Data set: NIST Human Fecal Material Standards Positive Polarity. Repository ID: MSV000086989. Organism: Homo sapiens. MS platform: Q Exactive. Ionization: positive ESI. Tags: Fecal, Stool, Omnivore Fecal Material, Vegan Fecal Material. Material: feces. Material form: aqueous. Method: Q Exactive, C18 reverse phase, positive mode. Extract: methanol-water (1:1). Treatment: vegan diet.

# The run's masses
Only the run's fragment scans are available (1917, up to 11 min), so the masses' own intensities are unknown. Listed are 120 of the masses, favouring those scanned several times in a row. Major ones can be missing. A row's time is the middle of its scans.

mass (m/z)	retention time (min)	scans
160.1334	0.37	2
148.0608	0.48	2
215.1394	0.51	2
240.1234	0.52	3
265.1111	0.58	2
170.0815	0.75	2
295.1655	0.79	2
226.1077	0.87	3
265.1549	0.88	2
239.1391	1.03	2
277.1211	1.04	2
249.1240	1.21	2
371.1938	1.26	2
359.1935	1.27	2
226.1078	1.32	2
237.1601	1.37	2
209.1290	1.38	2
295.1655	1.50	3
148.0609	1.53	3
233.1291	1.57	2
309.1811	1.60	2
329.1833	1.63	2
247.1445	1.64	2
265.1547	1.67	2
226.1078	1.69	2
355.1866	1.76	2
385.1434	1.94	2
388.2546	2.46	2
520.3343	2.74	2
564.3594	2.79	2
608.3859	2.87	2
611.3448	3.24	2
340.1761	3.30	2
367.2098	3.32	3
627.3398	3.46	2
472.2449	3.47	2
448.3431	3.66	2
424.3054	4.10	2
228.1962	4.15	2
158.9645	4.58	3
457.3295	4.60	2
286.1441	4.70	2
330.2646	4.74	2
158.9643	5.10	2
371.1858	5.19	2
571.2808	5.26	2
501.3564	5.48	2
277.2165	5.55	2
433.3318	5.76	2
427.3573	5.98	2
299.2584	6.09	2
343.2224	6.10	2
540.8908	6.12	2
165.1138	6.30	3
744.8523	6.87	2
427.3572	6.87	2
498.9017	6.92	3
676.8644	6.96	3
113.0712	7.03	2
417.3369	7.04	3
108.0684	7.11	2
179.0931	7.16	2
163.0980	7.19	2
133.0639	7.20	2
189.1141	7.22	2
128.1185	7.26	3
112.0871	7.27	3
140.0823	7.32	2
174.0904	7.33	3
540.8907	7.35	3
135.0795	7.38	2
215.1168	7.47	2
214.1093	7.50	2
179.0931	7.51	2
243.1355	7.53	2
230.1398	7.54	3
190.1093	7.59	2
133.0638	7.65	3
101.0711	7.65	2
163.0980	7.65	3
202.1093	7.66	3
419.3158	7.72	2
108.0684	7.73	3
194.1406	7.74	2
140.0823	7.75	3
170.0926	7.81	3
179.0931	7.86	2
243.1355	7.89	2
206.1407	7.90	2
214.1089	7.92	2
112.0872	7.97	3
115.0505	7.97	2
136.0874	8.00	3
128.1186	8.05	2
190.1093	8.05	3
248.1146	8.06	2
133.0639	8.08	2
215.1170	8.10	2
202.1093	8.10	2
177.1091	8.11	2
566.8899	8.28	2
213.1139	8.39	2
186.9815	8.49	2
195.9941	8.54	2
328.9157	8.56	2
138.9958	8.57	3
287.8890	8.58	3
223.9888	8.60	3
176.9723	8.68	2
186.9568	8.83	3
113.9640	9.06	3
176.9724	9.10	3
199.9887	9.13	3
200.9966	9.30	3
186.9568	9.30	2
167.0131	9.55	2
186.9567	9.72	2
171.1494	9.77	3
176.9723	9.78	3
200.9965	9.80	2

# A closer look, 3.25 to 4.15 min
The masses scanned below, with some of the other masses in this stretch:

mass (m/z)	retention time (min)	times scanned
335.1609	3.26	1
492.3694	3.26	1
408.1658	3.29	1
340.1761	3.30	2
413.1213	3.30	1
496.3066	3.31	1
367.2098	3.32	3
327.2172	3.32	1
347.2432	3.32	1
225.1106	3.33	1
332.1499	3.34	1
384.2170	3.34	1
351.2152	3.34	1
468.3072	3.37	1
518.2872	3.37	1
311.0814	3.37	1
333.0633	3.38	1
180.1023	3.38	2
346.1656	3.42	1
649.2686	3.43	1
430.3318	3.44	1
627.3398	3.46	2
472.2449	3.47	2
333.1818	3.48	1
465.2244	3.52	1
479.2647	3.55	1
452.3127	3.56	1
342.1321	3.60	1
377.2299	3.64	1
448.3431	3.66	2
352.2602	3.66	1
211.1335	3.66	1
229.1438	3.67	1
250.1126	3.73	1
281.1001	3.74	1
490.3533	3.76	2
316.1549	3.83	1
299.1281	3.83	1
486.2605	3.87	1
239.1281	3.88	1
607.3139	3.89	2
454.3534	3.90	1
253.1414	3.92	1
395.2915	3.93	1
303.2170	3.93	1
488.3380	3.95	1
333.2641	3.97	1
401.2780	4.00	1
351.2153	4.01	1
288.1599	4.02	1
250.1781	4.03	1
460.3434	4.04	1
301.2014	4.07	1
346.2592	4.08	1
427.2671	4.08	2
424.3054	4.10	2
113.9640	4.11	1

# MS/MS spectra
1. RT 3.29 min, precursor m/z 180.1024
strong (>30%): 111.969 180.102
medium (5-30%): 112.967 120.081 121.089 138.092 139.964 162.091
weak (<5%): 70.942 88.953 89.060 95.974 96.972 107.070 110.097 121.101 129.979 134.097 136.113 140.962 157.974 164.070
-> Composition C10H14NO2+; not identified further.

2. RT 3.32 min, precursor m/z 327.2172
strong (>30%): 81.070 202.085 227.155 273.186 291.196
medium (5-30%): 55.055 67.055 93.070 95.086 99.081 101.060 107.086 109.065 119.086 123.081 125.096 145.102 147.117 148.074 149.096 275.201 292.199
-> Likely formula C18H30O5 ([M+H]+, ion C18H31O5+). Estimated probability 0.82.
Peak formulas, by exact mass:
  55.055 C4H7+
  67.055 C5H7+
  81.070 C6H9+
  93.070 C7H9+
  95.086 C7H11+
  99.081 C6H11O+
  101.060 C5H9O2+
  107.086 C8H11+
  109.065 C7H9O+
  119.086 C9H11+
  123.081 C8H11O+
  125.096 C8H13O+
  145.102 C11H13+
  147.117 C11H15+
  149.096 C10H13O+
  273.186 C18H25O2+
  291.196 C18H27O3+

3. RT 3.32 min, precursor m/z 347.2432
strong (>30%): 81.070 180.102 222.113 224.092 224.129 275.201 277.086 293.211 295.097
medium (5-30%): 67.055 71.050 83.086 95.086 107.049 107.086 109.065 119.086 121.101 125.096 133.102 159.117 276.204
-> Likely formula C18H34O6 ([M+H]+, ion C18H35O6+). Estimated probability 0.92.
Peak formulas, by exact mass:
  67.055 C5H7+
  71.050 C4H7O+
  81.070 C6H9+
  83.086 C6H11+
  95.086 C7H11+
  107.049 C7H7O+
  107.086 C8H11+
  109.065 C7H9O+
  119.086 C9H11+
  121.101 C9H13+
  125.096 C8H13O+
  133.102 C10H13+
  159.117 C12H15+
  275.201 C18H27O2+
  293.211 C18H29O3+

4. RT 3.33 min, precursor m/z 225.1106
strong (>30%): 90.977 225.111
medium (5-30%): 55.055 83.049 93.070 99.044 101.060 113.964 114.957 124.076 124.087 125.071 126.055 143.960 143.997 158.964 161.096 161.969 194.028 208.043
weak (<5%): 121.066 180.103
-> By mass alone: 124.087 C6H10N3+, 101.060 C5H9O2+, 99.044 C5H7O2+, 93.070 C7H9+, 83.049 C5H7O+, 55.055 C4H7+.

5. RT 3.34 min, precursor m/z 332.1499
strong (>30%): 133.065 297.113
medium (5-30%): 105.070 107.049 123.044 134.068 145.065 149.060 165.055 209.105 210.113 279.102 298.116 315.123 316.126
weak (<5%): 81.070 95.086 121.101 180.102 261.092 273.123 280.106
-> Likely formula C18H18O5 ([M+NH4]+, ion C18H22NO5+). Estimated probability 0.99.
Peak formulas, by exact mass:
  105.070 C8H9+
  107.049 C7H7O+
  121.101 C9H13+
  123.044 C7H7O2+
  133.065 C9H9O+
  145.065 C10H9O+
  149.060 C9H9O2+
  165.055 C9H9O3+
  180.102 C10H14NO2+
  209.105 C11H15NO3+•
  210.113 C11H16NO3+
  279.102 C18H15O3+
  297.113 C18H17O4+
  315.123 C18H19O5+
Candidates for C18H18O5 [M+NH4]+, with the chance of each:
  5-Hydroxyenterolactone, O=C1OCC(Cc2cccc(O)c2)C1Cc1cc(O)cc(O)c1 16%
  4-Hydroxyenterolactone, O=C1OCC(Cc2cccc(O)c2)C1Cc1ccc(O)c(O)c1 9%
  2-Hydroxyenterolactone, O=C1OCC(Cc2cccc(O)c2)C1Cc1cccc(O)c1O 4%
  other 71%

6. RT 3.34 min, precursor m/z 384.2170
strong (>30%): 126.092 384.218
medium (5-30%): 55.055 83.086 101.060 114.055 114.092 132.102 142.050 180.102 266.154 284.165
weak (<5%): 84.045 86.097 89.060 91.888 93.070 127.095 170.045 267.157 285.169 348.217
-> Tentative composition C23H30NO4+. Estimated probability 0.51.
Peak formulas, by exact mass:
  55.055 C4H7+
  83.086 C6H11+
  84.045 C4H6NO+
  86.097 C5H12N+
  93.070 C7H9+
  101.060 C5H9O2+
  114.055 C5H8NO2+
  114.092 C6H12NO+
  126.092 C7H12NO+
  132.102 C6H14NO2+
  142.050 C6H8NO3+
  170.045 C7H8NO4+
  180.102 C10H14NO2+
  266.154 C18H20NO+
  284.165 C18H22NO2+
  384.218 precursor

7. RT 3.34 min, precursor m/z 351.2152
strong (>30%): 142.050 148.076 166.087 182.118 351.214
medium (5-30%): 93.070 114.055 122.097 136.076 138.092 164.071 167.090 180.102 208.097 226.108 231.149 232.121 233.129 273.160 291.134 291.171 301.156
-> By mass alone: 142.050 C6H8NO3+, 138.092 C8H12NO+, 136.076 C8H10NO+, 122.097 C8H12N+, 114.055 C5H8NO2+, 93.070 C7H9+.

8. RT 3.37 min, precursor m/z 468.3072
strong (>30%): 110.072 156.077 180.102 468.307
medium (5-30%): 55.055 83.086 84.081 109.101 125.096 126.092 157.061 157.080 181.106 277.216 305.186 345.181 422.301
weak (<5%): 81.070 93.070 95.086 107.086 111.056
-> Tentative composition C24H42N3O6+. Estimated probability 0.52.
Peak formulas, by exact mass:
  55.055 C4H7+
  81.070 C6H9+
  83.086 C6H11+
  84.081 C5H10N+
  93.070 C7H9+
  95.086 C7H11+
  107.086 C8H11+
  109.101 C8H13+
  110.072 C5H8N3+
  111.056 C5H7N2O+
  125.096 C8H13O+
  126.092 C7H12NO+
  156.077 C6H10N3O2+
  157.061 C6H9N2O3+
  180.102 C10H14NO2+
  277.216 C18H29O2+
  305.186 C17H25N2O3+
  422.301 C23H40N3O4+
  468.307 precursor

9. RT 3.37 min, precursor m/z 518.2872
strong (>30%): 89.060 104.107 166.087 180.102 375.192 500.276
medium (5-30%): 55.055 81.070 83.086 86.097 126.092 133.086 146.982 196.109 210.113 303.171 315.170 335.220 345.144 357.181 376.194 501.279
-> Tentative composition C23H46NNaO8P+. Another ion of the same compound would help confirm this. Estimated probability 0.52.
Peak formulas, by exact mass:
  55.055 C4H7+
  81.070 C6H9+
  83.086 C6H11+
  86.097 C5H12N+
  89.060 C4H9O2+
  104.107 C5H14NO+
  126.092 C7H12NO+
  133.086 C6H13O3+
  146.982 C2H5NaO4P+
  166.087 C9H12NO2+
  180.102 C10H14NO2+
  210.113 C11H16NO3+
  303.171 C13H29NaO4P+
  315.170 C14H29NaO4P+
  335.220 C18H32NaO4+
  345.144 C14H27NaO6P+
  357.181 C16H31NaO5P+
  375.192 C16H33NaO6P+
  500.276 C23H44NNaO7P+

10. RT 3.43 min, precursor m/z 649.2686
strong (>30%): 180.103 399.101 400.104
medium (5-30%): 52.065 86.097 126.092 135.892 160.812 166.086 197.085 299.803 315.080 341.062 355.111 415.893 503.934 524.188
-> By mass alone: 126.092 C7H12NO+, 86.097 C5H12N+.

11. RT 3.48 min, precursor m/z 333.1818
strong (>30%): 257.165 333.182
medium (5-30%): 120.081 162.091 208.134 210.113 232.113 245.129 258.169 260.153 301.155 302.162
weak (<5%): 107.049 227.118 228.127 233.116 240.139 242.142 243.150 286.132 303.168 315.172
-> Likely formula C18H24N2O4 ([M+H]+, ion C18H25N2O4+). Estimated probability 0.96.
Peak formulas, by exact mass:
  120.081 C8H10N+
  162.091 C10H12NO+
  208.134 C12H18NO2+
  210.113 C11H16NO3+
  232.113 C17H14N+
  245.129 C14H17N2O2+
  257.165 C16H21N2O+
  301.155 C17H21N2O3+
  333.182 precursor

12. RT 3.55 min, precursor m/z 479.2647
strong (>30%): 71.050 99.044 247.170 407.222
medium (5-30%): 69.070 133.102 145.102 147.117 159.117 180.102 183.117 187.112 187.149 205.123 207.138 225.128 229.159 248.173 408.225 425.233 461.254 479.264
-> Composition C26H39O8+; not identified further. Estimated probability 0.99.
Peak formulas, by exact mass:
  69.070 C5H9+
  71.050 C4H7O+
  99.044 C5H7O2+
  133.102 C10H13+
  145.102 C11H13+
  147.117 C11H15+
  159.117 C12H15+
  183.117 C14H15+
  187.112 C13H15O+
  187.149 C14H19+
  205.123 C13H17O2+
  207.138 C13H19O2+
  225.128 C16H17O+
  229.159 C16H21O+
  247.170 C16H23O2+
  407.222 C26H31O4+
  425.233 C26H33O5+
  461.254 C26H37O7+
  479.264 precursor

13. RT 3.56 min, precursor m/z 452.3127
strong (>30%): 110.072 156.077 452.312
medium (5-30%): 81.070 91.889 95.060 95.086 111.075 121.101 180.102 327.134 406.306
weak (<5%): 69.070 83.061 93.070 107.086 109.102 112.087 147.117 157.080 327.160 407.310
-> Likely formula C24H41N3O5 ([M+H]+, ion C24H42N3O5+). Estimated probability 0.83.
Peak formulas, by exact mass:
  69.070 C5H9+
  81.070 C6H9+
  83.061 C4H7N2+
  93.070 C7H9+
  95.060 C5H7N2+
  95.086 C7H11+
  107.086 C8H11+
  109.102 C8H13+
  110.072 C5H8N3+
  112.087 C5H10N3+
  121.101 C9H13+
  147.117 C11H15+
  156.077 C6H10N3O2+
  180.102 C10H14NO2+
  406.306 C23H40N3O3+
  452.312 precursor
Candidates for C24H41N3O5 [M+H]+, with the chance of each:
  O=C(O)CCCCCCCCCCCCCCCCC(=O)NC(Cc1cnc[nH]1)C(=O)O (in silico) 14%
  O=C(CCCCCCCC1OC1CCCCCCCCO)NC(Cc1cnc[nH]1)C(=O)O (in silico) 4%
  CCCCCCCCC(O)C1CCC(CCCCC(=O)NC(Cc2cnc[nH]2)C(=O)O)O1 (in silico) 3%
  other 79%

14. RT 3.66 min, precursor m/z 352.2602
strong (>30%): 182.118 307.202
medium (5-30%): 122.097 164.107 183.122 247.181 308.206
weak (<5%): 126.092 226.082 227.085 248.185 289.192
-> Tentative composition C19H34N3O3+. Estimated probability 0.82.
Peak formulas, by exact mass:
  122.097 C8H12N+
  126.092 C7H12NO+
  164.107 C10H14NO+
  182.118 C10H16NO2+
  247.181 C15H23N2O+
  289.192 C17H25N2O2+
  307.202 C17H27N2O3+

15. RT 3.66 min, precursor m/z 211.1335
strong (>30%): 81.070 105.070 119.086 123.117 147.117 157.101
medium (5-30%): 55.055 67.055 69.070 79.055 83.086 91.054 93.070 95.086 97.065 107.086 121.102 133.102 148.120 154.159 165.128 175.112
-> Composition C12H19O3+; not identified further. Estimated probability 1.00.
Peak formulas, by exact mass:
  55.055 C4H7+
  67.055 C5H7+
  69.070 C5H9+
  79.055 C6H7+
  81.070 C6H9+
  83.086 C6H11+
  91.054 C7H7+
  93.070 C7H9+
  95.086 C7H11+
  97.065 C6H9O+
  105.070 C8H9+
  107.086 C8H11+
  119.086 C9H11+
  121.102 C9H13+
  123.117 C9H15+
  133.102 C10H13+
  147.117 C11H15+
  157.101 C12H13+
  165.128 C11H17O+
  175.112 C12H15O+

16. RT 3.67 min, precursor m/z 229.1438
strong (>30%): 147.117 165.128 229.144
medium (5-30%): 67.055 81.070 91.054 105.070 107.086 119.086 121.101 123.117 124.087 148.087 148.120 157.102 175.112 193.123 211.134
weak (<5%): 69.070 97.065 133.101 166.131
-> Probably FA 12:2;O2, C12H20O4, as [M+H]+. Estimated probability 0.75.
Peak formulas, by exact mass:
  67.055 C5H7+
  69.070 C5H9+
  81.070 C6H9+
  91.054 C7H7+
  97.065 C6H9O+
  105.070 C8H9+
  107.086 C8H11+
  119.086 C9H11+
  121.101 C9H13+
  123.117 C9H15+
  133.101 C10H13+
  147.117 C11H15+
  157.102 C12H13+
  165.128 C11H17O+
  175.112 C12H15O+
  193.123 C12H17O2+
  211.134 C12H19O3+
  229.144 precursor

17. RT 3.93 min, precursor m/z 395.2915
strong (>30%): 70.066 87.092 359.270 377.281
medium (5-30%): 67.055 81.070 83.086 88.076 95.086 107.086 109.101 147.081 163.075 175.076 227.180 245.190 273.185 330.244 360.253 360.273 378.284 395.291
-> Likely formula C22H38N2O4 ([M+H]+, ion C22H39N2O4+). Estimated probability 0.82.
Peak formulas, by exact mass:
  67.055 C5H7+
  70.066 C4H8N+
  81.070 C6H9+
  83.086 C6H11+
  87.092 C4H11N2+
  88.076 C4H10NO+
  95.086 C7H11+
  107.086 C8H11+
  109.101 C8H13+
  147.081 C10H11O+
  163.075 C10H11O2+
  175.076 C11H11O2+
  245.190 C17H25O+
  330.244 C21H32NO2+
  359.270 C22H35N2O2+
  377.281 C22H37N2O3+
  395.291 precursor

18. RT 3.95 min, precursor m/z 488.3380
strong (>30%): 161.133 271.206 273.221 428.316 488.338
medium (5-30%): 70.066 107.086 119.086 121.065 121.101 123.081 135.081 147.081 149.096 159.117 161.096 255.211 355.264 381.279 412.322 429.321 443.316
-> Composition C29H46NO5+; not identified further. Estimated probability 0.99. Likely class: Steroids and steroid derivatives.
Peak formulas, by exact mass:
  70.066 C4H8N+
  107.086 C8H11+
  119.086 C9H11+
  121.065 C8H9O+
  121.101 C9H13+
  123.081 C8H11O+
  135.081 C9H11O+
  147.081 C10H11O+
  149.096 C10H13O+
  159.117 C12H15+
  161.096 C11H13O+
  161.133 C12H17+
  255.211 C19H27+
  271.206 C19H27O+
  273.221 C19H29O+
  355.264 C24H35O2+
  381.279 C26H37O2+
  412.322 C27H42NO2+
  428.316 C27H42NO3+
  443.316 C28H43O4+
  488.338 precursor

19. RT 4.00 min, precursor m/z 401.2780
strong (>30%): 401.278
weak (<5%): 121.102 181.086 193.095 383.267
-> Composition C22H38N2NaO3+; not identified further. Estimated probability 0.91.
Peak formulas, by exact mass:
  121.102 C9H13+
  181.086 C10H13O3+
  193.095 C8H14N2NaO2+
  383.267 C22H36N2NaO2+
  401.278 precursor
Candidates for C22H38N2O3 [M+Na]+, with the chance of each:
  CC(=O)NC1CCC2(C)CCC(C(C)C(=O)NC3CCCC3)C(O)C2C1C 27%
  CC(C)NC(=O)C(C)C1CCC2(C)CCC(NC(=O)C3CC3)C(C)C2C1O 12%
  CC(=O)NC1CCC2(C)CCC(C(C)C(=O)N3CCCCC3)C(O)C2C1C 12%
  other 49%

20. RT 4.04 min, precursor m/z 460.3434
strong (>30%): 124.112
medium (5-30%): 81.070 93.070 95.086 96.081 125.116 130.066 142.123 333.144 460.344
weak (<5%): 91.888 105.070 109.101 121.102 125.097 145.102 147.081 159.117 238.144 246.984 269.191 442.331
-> Precursor ion composition C28H46NO4+; no structure assigned.
Peak formulas, by exact mass:
  81.070 C6H9+
  93.070 C7H9+
  95.086 C7H11+
  96.081 C6H10N+
  121.102 C9H13+
  124.112 C8H14N+
  125.097 C8H13O+
  130.066 C9H8N+
  142.123 C8H16NO+
  460.344 precursor

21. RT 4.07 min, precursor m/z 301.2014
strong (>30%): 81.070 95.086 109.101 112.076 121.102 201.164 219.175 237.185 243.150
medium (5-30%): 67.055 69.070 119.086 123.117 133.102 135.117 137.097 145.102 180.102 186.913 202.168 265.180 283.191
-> Likely formula C16H28O5 ([M+H]+, ion C16H29O5+). Estimated probability 0.96.
Peak formulas, by exact mass:
  67.055 C5H7+
  69.070 C5H9+
  81.070 C6H9+
  95.086 C7H11+
  109.101 C8H13+
  119.086 C9H11+
  121.102 C9H13+
  123.117 C9H15+
  133.102 C10H13+
  135.117 C10H15+
  137.097 C9H13O+
  145.102 C11H13+
  201.164 C15H21+
  219.175 C15H23O+
  237.185 C15H25O2+
  265.180 C16H25O3+
  283.191 C16H27O4+

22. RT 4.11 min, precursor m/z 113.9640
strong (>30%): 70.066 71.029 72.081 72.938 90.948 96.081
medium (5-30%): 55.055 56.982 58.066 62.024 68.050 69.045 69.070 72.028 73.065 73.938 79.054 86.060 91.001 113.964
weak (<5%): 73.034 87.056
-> Likely iron adduct ion: FeC2H4NO+. Estimated probability 0.97.

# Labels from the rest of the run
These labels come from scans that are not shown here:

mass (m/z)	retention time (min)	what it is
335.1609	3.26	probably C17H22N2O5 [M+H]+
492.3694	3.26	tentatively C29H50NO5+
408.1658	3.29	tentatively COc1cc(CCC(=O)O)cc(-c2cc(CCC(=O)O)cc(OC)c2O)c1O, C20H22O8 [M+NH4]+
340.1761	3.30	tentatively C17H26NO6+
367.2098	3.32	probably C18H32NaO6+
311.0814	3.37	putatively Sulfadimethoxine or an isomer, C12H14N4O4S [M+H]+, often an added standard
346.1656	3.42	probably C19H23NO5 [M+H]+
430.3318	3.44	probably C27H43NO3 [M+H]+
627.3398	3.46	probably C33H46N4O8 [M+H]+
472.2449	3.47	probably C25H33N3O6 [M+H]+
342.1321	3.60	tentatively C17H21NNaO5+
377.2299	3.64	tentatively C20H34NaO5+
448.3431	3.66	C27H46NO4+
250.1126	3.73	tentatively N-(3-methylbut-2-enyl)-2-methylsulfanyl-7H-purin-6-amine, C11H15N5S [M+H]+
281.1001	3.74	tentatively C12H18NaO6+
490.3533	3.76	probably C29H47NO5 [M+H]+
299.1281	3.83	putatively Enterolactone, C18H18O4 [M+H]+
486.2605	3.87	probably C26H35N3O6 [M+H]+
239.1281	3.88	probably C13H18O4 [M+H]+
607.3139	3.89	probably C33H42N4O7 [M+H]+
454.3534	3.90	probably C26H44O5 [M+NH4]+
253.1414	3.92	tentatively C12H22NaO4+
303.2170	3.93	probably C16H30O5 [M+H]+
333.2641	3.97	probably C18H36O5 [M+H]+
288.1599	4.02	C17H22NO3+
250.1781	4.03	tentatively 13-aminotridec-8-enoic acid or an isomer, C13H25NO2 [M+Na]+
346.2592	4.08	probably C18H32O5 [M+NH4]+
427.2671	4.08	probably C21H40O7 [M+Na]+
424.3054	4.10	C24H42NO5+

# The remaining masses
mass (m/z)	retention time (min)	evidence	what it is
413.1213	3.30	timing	probably [M+Na]+ of the molecule that gives 408.1658 (C20H22O8)
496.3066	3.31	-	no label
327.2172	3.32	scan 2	probably C18H30O5 [M+H]+
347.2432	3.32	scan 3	probably C18H34O6 [M+H]+
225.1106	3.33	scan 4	no label
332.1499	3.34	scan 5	probably C18H18O5 [M+NH4]+
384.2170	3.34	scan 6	tentatively C23H30NO4+
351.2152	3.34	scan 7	no label
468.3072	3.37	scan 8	tentatively C24H42N3O6+
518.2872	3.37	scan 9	tentatively C23H46NNaO8P+
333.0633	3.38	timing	probably [M+Na]+ of the molecule that gives 311.0814 (putatively Sulfadimethoxine or an isomer), often an added standard
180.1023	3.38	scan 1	probably C10H14NO2+
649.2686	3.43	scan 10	no label
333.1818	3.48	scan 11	probably C18H24N2O4 [M+H]+
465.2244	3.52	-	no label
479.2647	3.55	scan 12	C26H39O8+
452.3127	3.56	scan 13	probably C24H41N3O5 [M+H]+
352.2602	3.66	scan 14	tentatively C19H34N3O3+
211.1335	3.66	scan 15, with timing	probably [M+H-H2O]+ of the molecule that gives 229.1438 (likely FA 12:2;O2)
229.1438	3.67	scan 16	likely FA 12:2;O2, C12H20O4 [M+H]+
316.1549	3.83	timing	probably [M+NH4]+ of the molecule that gives 299.1281 (putatively Enterolactone)
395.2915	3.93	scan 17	probably C22H38N2O4 [M+H]+
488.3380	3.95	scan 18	C29H46NO5+
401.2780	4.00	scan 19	C22H38N2NaO3+
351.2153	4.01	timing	probably [M+Na]+ of the molecule that gives 346.2592 (C18H32O5)
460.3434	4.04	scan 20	C28H46NO4+
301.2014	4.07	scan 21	probably C16H28O5 [M+H]+
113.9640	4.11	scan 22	probably an iron adduct ion

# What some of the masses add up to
- At 3.29 min, 2 masses probably come from one molecule, tentatively COc1cc(CCC(=O)O)cc(-c2cc(CCC(=O)O)cc(OC)c2O)c1O (C20H22O8): 408.1658 [M+NH4]+ and 413.1213 [M+Na]+.
- At 3.37 min, 2 masses probably come from one molecule, putatively Sulfadimethoxine or an isomer (C12H14N4O4S), often an added standard: 311.0814 [M+H]+ and 333.0633 [M+Na]+.
- At 3.67 min, 2 masses probably come from one molecule, likely FA 12:2;O2 (C12H20O4): 229.1438 [M+H]+ and 211.1335 [M+H-H2O]+.
- At 3.83 min, 2 masses probably come from one molecule, putatively Enterolactone (C18H18O4): 299.1281 [M+H]+ and 316.1549 [M+NH4]+.
- At 4.08 min, 2 masses probably come from one molecule, C18H32O5: 346.2592 [M+NH4]+ and 351.2153 [M+Na]+.